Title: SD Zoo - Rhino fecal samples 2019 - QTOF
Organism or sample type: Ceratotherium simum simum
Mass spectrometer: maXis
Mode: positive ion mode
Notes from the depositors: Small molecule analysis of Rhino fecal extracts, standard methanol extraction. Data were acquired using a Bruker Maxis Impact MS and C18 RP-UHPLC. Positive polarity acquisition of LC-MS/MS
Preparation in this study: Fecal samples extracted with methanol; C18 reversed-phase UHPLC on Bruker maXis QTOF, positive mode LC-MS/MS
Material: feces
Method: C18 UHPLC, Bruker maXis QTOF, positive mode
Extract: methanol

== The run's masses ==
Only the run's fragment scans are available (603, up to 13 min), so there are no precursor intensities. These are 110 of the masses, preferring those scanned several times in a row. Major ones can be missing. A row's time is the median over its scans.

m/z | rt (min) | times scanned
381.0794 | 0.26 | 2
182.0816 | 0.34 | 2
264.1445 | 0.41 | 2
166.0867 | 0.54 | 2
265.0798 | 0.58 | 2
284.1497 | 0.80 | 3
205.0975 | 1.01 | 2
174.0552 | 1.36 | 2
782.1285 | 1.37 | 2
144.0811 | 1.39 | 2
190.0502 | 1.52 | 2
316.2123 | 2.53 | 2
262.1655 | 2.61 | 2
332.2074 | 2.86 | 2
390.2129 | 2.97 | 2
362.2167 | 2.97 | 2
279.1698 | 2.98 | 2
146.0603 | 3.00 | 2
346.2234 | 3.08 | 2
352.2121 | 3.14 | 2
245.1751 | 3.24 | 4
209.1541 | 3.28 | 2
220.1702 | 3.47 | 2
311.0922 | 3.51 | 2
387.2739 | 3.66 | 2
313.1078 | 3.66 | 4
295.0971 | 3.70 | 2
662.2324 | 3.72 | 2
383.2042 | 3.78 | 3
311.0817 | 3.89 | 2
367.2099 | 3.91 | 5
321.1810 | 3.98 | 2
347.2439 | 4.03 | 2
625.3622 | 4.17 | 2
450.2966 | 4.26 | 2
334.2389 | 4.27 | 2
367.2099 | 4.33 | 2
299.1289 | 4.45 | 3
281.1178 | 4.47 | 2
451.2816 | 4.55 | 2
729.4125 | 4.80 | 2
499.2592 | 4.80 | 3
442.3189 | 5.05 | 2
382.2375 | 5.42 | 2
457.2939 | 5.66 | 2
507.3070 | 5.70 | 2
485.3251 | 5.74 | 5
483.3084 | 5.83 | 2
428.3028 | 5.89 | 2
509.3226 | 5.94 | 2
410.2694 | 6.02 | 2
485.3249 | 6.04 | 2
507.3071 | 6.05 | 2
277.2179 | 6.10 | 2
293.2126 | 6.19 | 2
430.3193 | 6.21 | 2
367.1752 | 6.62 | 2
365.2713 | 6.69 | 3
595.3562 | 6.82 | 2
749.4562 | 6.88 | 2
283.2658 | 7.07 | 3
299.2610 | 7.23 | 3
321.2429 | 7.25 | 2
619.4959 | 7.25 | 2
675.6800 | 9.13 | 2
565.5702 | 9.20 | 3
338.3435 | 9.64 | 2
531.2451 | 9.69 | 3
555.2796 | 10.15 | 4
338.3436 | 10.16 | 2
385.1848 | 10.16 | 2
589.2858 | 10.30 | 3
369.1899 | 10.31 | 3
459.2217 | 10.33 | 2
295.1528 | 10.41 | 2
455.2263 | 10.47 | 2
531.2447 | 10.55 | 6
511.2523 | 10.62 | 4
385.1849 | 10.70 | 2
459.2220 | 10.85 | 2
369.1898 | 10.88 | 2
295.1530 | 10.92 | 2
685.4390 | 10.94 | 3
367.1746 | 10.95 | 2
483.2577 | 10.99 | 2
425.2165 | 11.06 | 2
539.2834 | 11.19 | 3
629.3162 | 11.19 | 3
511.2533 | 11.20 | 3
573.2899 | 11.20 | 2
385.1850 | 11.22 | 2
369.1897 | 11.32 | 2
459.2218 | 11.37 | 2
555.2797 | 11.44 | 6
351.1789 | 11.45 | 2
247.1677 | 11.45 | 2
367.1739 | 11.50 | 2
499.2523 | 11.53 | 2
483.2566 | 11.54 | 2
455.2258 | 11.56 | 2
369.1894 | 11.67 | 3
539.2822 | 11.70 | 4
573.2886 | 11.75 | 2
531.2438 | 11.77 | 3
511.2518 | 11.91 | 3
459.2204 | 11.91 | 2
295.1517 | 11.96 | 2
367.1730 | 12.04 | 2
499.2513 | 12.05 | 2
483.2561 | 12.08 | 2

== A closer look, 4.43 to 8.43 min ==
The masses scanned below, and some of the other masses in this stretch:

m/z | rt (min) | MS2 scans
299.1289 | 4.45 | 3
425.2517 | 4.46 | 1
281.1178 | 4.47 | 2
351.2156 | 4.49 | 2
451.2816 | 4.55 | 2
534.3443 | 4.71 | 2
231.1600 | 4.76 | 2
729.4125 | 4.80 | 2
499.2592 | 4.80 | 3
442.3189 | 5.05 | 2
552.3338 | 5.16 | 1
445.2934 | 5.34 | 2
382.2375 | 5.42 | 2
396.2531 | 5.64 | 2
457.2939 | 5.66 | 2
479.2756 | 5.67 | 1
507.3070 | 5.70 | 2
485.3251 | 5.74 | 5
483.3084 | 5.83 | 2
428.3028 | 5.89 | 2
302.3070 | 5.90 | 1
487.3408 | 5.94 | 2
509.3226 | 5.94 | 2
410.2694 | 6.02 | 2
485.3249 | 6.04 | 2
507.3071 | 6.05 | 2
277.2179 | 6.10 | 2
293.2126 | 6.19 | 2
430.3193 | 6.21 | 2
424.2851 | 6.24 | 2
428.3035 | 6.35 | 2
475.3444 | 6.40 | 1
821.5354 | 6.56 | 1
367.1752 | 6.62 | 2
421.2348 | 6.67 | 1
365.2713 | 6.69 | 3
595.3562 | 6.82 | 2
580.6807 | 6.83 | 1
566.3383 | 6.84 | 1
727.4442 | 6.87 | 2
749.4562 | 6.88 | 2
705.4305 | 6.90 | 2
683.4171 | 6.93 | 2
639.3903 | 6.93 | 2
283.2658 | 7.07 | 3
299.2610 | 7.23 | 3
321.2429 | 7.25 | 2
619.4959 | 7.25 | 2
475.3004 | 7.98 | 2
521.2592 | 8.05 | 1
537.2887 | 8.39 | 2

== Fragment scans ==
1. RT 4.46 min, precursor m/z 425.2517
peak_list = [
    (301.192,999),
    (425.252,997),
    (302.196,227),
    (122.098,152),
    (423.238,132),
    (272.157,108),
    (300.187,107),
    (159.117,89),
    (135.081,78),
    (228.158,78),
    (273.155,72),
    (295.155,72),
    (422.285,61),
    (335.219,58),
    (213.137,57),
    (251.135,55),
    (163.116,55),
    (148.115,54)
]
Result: Fragments with one fitting formula: 159.117 C12H15+, 122.098 C8H12N+. Formula: undetermined. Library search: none.

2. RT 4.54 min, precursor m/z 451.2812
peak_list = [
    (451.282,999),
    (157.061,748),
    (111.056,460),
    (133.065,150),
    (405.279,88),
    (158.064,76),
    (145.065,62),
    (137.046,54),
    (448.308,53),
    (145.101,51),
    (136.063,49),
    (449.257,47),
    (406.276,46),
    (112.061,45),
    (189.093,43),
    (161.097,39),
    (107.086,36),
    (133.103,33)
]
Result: Losses from the precursor: CH2O2 to 405.279. Candidate ion formulas, none certain: C24H39N2O6+ 0.84. If right, neutral C24H38N2O6, [M+H]+. If C24H39N2O6+: assigned product ions: 405.279 C23H37N2O4+, 189.093 C12H13O2+, 161.097 C11H13O+, 157.061 C6H9N2O3+, 145.065 C10H9O+, 133.103 C10H13+, 133.065 C9H9O+, 111.056 C5H7N2O+, 107.086 C8H11+. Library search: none.

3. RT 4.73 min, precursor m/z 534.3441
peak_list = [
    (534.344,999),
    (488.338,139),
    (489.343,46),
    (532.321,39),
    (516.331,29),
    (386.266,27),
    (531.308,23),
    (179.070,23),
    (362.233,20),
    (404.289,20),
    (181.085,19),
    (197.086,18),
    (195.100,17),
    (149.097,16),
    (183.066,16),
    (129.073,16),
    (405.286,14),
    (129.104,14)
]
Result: Losses from the precursor: CH2O2 to 488.338. Fragments with one fitting formula: 129.104 C6H13N2O+. Formula: undetermined. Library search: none.

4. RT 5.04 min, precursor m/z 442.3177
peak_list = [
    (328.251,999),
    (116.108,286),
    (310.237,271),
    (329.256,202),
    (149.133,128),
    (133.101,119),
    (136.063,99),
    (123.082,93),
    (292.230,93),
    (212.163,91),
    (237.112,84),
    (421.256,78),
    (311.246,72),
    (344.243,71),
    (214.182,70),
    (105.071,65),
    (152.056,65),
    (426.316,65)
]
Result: Tentative composition C24H44NO6+.
Peak assignments:
- m/z 328.251 C18H34NO4+
- m/z 292.230 C18H30NO2+
- m/z 237.112 C13H17O4+
- m/z 214.182 C12H24NO2+
- m/z 152.056 C4H10NO5+
- m/z 149.133 C11H17+
- m/z 123.082 C8H11O+
- m/z 116.108 C6H14NO+
- m/z 105.071 C8H9+

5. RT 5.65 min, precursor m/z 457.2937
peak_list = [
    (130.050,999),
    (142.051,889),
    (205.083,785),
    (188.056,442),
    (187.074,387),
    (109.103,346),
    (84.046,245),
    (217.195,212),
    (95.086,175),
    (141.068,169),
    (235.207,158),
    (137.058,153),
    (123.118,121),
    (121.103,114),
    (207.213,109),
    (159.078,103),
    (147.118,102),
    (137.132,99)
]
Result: Tentative composition C23H41N2O7+.
Peak assignments:
- m/z 235.207 C16H27O+
- m/z 217.195 C16H25+
- m/z 207.213 C15H27+
- m/z 205.083 C7H13N2O5+
- m/z 188.056 C7H10NO5+
- m/z 187.074 C7H11N2O4+
- m/z 159.078 C6H11N2O3+
- m/z 147.118 C11H15+
- m/z 142.051 C6H8NO3+
- m/z 130.050 C5H8NO3+
- m/z 123.118 C9H15+
- m/z 121.103 C9H13+
- m/z 109.103 C8H13+
- m/z 95.086 C7H11+
- m/z 84.046 C4H6NO+

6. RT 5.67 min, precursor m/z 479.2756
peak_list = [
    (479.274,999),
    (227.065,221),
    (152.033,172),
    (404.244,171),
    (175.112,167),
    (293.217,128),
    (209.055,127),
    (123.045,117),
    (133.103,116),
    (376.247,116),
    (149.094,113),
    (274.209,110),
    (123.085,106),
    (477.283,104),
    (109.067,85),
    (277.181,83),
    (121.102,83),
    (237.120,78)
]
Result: Losses from the precursor: C2H5NO2 to 404.244. Fragments with one fitting formula: 121.102 C9H13+. Formula: undetermined. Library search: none.

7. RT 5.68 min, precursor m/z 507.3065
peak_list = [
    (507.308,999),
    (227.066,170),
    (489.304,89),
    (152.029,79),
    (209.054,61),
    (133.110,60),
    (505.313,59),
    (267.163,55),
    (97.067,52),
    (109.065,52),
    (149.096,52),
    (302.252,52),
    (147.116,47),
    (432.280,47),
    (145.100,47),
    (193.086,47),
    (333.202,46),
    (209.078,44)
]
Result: C25H44N2NaO7+; most likely C25H44N2O7 as [M+Na]+. No structure assigned. This scan alone may not settle the call.
Peak assignments:
- m/z 507.308 precursor
- m/z 432.280 C25H38NO5+
- m/z 333.202 C13H30N2NaO6+
- m/z 209.078 C6H13N2O6+
- m/z 209.054 C7H10N2NaO4+
- m/z 193.086 C9H14NaO3+
- m/z 149.096 C8H14NaO+
- m/z 109.065 C7H9O+
Possible structures for C25H44N2O7 [M+Na]+ (probability):
- O=CCCCCCCCCCCCCCCCCC(=O)NC(CCC(=O)NCC(=O)O)C(=O)O: 0.35
- other: 0.65

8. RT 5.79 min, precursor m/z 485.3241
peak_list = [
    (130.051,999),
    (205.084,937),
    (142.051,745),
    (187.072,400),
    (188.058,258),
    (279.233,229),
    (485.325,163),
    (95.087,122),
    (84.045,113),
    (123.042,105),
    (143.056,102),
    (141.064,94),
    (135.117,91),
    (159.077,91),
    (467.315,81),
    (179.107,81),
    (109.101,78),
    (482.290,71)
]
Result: Comes out with scan 7, and the two masses fit one molecule, C25H44N2O7, as [M+Na]+ there and [M+H]+ here. Tentatively O=CCCCCCCCCCCCCCCCCC(=O)NC(CCC(=O)NCC(=O)O)C(=O)O or a related isomer (C25H44N2O7, [M+H]+). Class: Carboxylic acids and derivatives.
Peak assignments:
- m/z 485.325 precursor
- m/z 467.315 C25H43N2O6+ (loss of H2O)
- m/z 279.233 C18H31O2+
- m/z 205.084 C7H13N2O5+
- m/z 188.058 C7H10NO5+
- m/z 187.072 C7H11N2O4+
- m/z 179.107 C11H15O2+
- m/z 159.077 C6H11N2O3+
- m/z 142.051 C6H8NO3+
- m/z 135.117 C10H15+
- m/z 130.051 C5H8NO3+
- m/z 109.101 C8H13+
- m/z 95.087 C7H11+
- m/z 84.045 C4H6NO+
Possible structures for C25H44N2O7 [M+H]+ (probability):
- O=CCCCCCCCCCCCCCCCCC(=O)NC(CCC(=O)NCC(=O)O)C(=O)O: 0.40
- other: 0.60

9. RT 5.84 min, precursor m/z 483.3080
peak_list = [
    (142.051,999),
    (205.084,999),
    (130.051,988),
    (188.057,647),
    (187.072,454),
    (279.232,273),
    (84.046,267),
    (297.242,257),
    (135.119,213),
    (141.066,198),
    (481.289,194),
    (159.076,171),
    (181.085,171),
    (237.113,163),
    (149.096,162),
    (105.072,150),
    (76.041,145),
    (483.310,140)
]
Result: C25H43N2O7+; most likely C25H42N2O7 as [M+H]+. No structure assigned.
Peak assignments:
- m/z 483.310 precursor
- m/z 237.113 C13H17O4+
- m/z 205.084 C7H13N2O5+
- m/z 188.057 C7H10NO5+
- m/z 187.072 C7H11N2O4+
- m/z 149.096 C10H13O+
- m/z 142.051 C6H8NO3+
- m/z 141.066 C6H9N2O2+
- m/z 135.119 C10H15+
- m/z 130.051 C5H8NO3+
- m/z 105.072 C8H9+
- m/z 84.046 C4H6NO+
- m/z 76.041 C2H6NO2+

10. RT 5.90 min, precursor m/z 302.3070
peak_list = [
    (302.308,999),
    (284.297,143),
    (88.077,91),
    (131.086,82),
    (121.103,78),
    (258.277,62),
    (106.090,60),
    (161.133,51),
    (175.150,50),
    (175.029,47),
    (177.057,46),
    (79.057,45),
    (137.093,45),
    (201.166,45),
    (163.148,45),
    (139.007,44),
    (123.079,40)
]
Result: Ion formula C18H40NO2+; adduct and structure open.

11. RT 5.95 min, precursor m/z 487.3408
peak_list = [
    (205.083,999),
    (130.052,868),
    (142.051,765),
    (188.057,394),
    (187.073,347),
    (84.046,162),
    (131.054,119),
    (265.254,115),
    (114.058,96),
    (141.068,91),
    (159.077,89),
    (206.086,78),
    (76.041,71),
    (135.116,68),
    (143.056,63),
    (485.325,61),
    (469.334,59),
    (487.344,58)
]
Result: C25H47N2O7+; most likely C25H46N2O7 as [M+H]+. No structure assigned.
Peak assignments:
- m/z 487.344 precursor
- m/z 469.334 C25H45N2O6+ (loss of H2O)
- m/z 265.254 C18H33O+
- m/z 205.083 C7H13N2O5+
- m/z 188.057 C7H10NO5+
- m/z 187.073 C7H11N2O4+
- m/z 159.077 C6H11N2O3+
- m/z 142.051 C6H8NO3+
- m/z 141.068 C6H9N2O2+
- m/z 130.052 C5H8NO3+
Possible structures for C25H46N2O7 [M+H]+ (probability):
- CCCCCCC(O)CCCCCCCCCCC(=O)NC(CCC(=O)NCC(=O)O)C(=O)O (in silico): 0.17
- other: 0.83

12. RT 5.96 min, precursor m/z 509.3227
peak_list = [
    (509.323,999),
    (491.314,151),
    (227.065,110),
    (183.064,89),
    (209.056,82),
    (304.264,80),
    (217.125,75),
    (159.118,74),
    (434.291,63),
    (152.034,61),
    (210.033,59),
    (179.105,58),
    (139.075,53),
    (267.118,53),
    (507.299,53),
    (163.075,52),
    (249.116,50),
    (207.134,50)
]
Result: Elutes with scan 11, and the two masses fit one molecule, C25H46N2O7, as [M+H]+ there and [M+Na]+ here. The ion is then C25H46N2NaO7+.
Peak assignments:
- m/z 509.323 precursor
- m/z 491.314 C25H44N2NaO6+ (loss of H2O)
- m/z 434.291 C23H41NNaO5+ (loss of C2H5NO2)
- m/z 249.116 C17H15NO+•
- m/z 227.065 C7H12N2NaO5+
- m/z 217.125 C14H17O2+
- m/z 183.064 C7H12NaO4+
- m/z 163.075 C8H12NaO2+
- m/z 159.118 C12H15+
- m/z 152.034 C7H6NO3+
- m/z 139.075 C6H12NaO2+

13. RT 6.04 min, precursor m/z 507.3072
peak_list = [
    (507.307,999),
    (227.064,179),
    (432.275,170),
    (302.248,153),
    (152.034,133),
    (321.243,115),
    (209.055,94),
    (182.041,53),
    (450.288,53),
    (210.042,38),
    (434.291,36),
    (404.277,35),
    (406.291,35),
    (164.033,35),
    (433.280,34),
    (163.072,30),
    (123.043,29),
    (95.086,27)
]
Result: C25H44N2NaO7+; most likely C25H44N2O7 as [M+Na]+. No structure assigned. Class: Carboxylic acids and derivatives. This scan alone may not settle the call.
Peak assignments:
- m/z 507.307 precursor
- m/z 432.275 C23H39NNaO5+ (loss of C2H5NO2)
- m/z 404.277 C22H39NNaO4+
- m/z 302.248 C18H33NNaO+
- m/z 227.064 C7H12N2NaO5+
- m/z 210.042 C9H8NO5+
- m/z 209.055 C7H10N2NaO4+
- m/z 164.033 C6H7NNaO3+
- m/z 163.072 C5H11N2O4+
- m/z 152.034 C7H6NO3+
- m/z 95.086 C7H11+
Possible structures for C25H44N2O7 [M+Na]+ (probability):
- O=CCCCCCCCCCCCCCCCCC(=O)NC(CCC(=O)NCC(=O)O)C(=O)O: 0.39
- other: 0.61

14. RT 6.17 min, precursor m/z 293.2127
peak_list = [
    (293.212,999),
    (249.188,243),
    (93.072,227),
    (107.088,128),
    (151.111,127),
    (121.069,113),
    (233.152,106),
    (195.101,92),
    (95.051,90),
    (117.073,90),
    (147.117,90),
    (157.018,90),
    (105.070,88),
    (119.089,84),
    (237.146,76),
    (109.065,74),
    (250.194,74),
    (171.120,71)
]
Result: Ion formula C18H29O3+; adduct and structure open.

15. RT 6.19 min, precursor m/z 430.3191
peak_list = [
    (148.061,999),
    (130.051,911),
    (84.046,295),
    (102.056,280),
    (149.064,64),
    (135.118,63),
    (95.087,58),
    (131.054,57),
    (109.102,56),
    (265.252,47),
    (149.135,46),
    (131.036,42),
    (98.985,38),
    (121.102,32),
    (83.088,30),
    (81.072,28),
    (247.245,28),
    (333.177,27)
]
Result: Tentatively 2-(12-hydroxyoctadecanoylamino)pentanedioic acid, CCCCCCC(O)CCCCCCCCCCC(=O)NC(CCC(=O)O)C(=O)O or a related isomer (C23H43NO6, [M+H]+). Class: Carboxylic acids and derivatives.
Peak assignments:
- m/z 148.061 C5H10NO4+
- m/z 135.118 C10H15+
- m/z 131.036 C5H7O4+
- m/z 130.051 C5H8NO3+
- m/z 109.102 C8H13+
- m/z 102.056 C4H8NO2+
- m/z 95.087 C7H11+
- m/z 84.046 C4H6NO+
Possible structures for C23H43NO6 [M+H]+ (probability):
- 2-(12-hydroxyoctadecanoylamino)pentanedioic acid, CCCCCCC(O)CCCCCCCCCCC(=O)NC(CCC(=O)O)C(=O)O: 0.33
- 3-hydroxyoctadecanoyl glutamic acid, CCCCCCCCCCCCCCCC(O)CC(=O)NC(CCC(=O)O)C(=O)O (in silico): 0.06
- other: 0.61

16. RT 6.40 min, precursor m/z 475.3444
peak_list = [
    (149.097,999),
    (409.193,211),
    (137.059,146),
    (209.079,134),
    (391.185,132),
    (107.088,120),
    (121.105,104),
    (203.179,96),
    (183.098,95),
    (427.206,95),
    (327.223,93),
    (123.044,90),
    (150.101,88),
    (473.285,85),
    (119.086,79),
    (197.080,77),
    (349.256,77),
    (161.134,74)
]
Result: Tentative composition C29H47O5+.
Peak assignments:
- m/z 161.134 C12H17+
- m/z 149.097 C10H13O+
- m/z 119.086 C9H11+

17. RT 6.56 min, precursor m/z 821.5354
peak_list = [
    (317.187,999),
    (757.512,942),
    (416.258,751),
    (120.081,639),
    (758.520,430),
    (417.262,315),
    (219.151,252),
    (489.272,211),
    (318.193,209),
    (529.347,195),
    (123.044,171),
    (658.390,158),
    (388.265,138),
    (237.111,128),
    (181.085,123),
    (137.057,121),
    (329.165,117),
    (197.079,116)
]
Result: Fragments with one fitting formula: 120.081 C8H10N+. Formula: undetermined. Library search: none.

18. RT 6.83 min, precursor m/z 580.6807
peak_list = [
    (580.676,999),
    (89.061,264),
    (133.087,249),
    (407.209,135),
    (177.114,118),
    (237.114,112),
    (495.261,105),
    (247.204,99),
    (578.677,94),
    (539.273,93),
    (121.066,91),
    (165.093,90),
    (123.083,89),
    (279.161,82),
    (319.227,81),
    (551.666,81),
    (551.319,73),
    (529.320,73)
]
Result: Fragments with one fitting formula: 165.093 C10H13O2+, 133.087 C6H13O3+, 121.066 C8H9O+, 89.061 C4H9O2+. Formula: undetermined. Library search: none.

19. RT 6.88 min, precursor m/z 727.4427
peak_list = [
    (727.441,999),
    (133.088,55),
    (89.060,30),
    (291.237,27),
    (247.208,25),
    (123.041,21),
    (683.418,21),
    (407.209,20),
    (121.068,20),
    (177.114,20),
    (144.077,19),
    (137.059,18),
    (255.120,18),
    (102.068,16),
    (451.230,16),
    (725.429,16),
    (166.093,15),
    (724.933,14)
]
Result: Fragments with one fitting formula: 144.077 C5H10N3O2+, 89.060 C4H9O2+. Formula: undetermined. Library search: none.

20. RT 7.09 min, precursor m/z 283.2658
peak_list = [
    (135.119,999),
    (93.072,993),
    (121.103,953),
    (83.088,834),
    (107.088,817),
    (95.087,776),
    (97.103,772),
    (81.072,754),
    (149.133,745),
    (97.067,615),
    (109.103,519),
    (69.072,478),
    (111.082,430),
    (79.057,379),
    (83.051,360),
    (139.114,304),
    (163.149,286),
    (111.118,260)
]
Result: C18H35O2+; most likely C18H34O2 as [M+H]+. No structure assigned. Class: Fatty Acyls.
Peak assignments:
- m/z 149.133 C11H17+
- m/z 135.119 C10H15+
- m/z 121.103 C9H13+
- m/z 111.118 C8H15+
- m/z 111.082 C7H11O+
- m/z 109.103 C8H13+
- m/z 97.103 C7H13+
- m/z 97.067 C6H9O+
- m/z 95.087 C7H11+
- m/z 93.072 C7H9+

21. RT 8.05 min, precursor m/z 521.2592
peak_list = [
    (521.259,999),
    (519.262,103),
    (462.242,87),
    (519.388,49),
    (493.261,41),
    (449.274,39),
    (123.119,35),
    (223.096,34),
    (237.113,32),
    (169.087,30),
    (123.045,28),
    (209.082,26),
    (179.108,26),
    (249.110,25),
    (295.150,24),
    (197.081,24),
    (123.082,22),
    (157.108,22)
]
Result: Formula: undetermined. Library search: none.

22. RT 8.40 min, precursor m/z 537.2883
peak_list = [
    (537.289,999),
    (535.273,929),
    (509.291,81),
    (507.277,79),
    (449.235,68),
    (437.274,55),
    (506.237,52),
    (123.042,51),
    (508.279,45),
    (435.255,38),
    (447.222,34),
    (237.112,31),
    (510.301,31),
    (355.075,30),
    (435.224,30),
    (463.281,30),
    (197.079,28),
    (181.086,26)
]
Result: Tentative composition C33H37N4O3+. This scan alone may not settle the call.

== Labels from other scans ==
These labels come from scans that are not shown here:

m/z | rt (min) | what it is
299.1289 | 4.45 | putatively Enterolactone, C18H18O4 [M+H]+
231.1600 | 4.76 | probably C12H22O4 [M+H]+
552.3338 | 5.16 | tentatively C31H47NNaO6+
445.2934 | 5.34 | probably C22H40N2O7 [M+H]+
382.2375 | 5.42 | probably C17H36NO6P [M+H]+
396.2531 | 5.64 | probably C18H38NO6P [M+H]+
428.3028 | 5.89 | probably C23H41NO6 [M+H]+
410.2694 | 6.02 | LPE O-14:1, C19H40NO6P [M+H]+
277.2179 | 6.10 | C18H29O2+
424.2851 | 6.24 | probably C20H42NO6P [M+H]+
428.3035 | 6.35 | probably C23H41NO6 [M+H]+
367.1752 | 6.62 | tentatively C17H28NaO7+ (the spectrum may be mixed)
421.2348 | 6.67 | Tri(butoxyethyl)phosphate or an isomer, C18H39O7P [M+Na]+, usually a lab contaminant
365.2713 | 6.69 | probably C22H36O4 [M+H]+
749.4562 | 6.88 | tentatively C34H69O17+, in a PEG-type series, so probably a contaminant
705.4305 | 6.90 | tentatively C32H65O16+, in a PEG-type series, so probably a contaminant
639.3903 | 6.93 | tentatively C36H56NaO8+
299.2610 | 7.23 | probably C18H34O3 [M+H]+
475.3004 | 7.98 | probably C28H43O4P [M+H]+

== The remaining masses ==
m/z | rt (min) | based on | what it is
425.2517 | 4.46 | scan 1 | unknown
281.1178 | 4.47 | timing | probably [M+H-H2O]+ of the molecule that gives 299.1289 (putatively Enterolactone)
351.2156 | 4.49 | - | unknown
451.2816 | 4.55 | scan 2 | unknown
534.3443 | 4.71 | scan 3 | unknown
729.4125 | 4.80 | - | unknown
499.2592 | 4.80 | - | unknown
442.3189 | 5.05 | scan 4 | tentatively C24H44NO6+
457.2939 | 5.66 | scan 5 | tentatively C23H41N2O7+
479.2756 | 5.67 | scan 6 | unknown
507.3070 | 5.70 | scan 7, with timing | probably [M+Na]+ of the molecule that gives 485.3251 (C25H44N2O7)
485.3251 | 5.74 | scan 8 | tentatively O=CCCCCCCCCCCCCCCCCC(=O)NC(CCC(=O)NCC(=O)O)C(=O)O or an isomer, C25H44N2O7 [M+H]+
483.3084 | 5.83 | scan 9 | probably C25H42N2O7 [M+H]+
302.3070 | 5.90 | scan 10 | probably C18H40NO2+
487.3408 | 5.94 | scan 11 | probably C25H46N2O7 [M+H]+
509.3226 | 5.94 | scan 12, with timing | probably [M+Na]+ of the molecule that gives 487.3408 (C25H46N2O7)
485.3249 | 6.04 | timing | probably [M+H]+ of the molecule that gives 507.3071 (C25H44N2O7)
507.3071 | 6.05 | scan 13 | probably C25H44N2O7 [M+Na]+
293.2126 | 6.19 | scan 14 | probably C18H29O3+
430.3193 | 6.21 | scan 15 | tentatively 2-(12-hydroxyoctadecanoylamino)pentanedioic acid or an isomer, C23H43NO6 [M+H]+
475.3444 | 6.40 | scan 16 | tentatively C29H47O5+
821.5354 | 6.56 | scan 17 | unknown
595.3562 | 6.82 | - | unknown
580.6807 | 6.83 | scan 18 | unknown
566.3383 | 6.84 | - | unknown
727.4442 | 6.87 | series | likely a PEG-type polymer or detergent, one of a series 44.026 Da apart in neutral mass
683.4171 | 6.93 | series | likely a PEG-type polymer or detergent, one of a series 44.026 Da apart in neutral mass
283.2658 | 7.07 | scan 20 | probably C18H34O2 [M+H]+
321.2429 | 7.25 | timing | probably [M+Na]+ of the molecule that gives 299.2610 (C18H34O3)
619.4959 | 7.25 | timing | probably [2M+Na]+ of the molecule that gives 299.2610 (C18H34O3)
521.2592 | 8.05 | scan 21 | unknown
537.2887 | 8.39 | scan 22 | tentatively C33H37N4O3+

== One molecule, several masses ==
- At 4.45 min, 2 masses probably come from one molecule, putatively Enterolactone (C18H18O4): 299.1289 [M+H]+ and 281.1178 [M+H-H2O]+.
- At 5.74 min, 2 masses probably come from one molecule, tentatively O=CCCCCCCCCCCCCCCCCC(=O)NC(CCC(=O)NCC(=O)O)C(=O)O or an isomer (C25H44N2O7): 485.3251 [M+H]+ and 507.3070 [M+Na]+.
- At 5.94 min, 2 masses probably come from one molecule, C25H46N2O7: 487.3408 [M+H]+ and 509.3226 [M+Na]+.
- At 6.05 min, 2 masses probably come from one molecule, C25H44N2O7: 507.3071 [M+Na]+ and 485.3249 [M+H]+.
- At 7.23 min, 3 masses probably come from one molecule, C18H34O3: 299.2610 [M+H]+, 321.2429 [M+Na]+ and 619.4959 [2M+Na]+.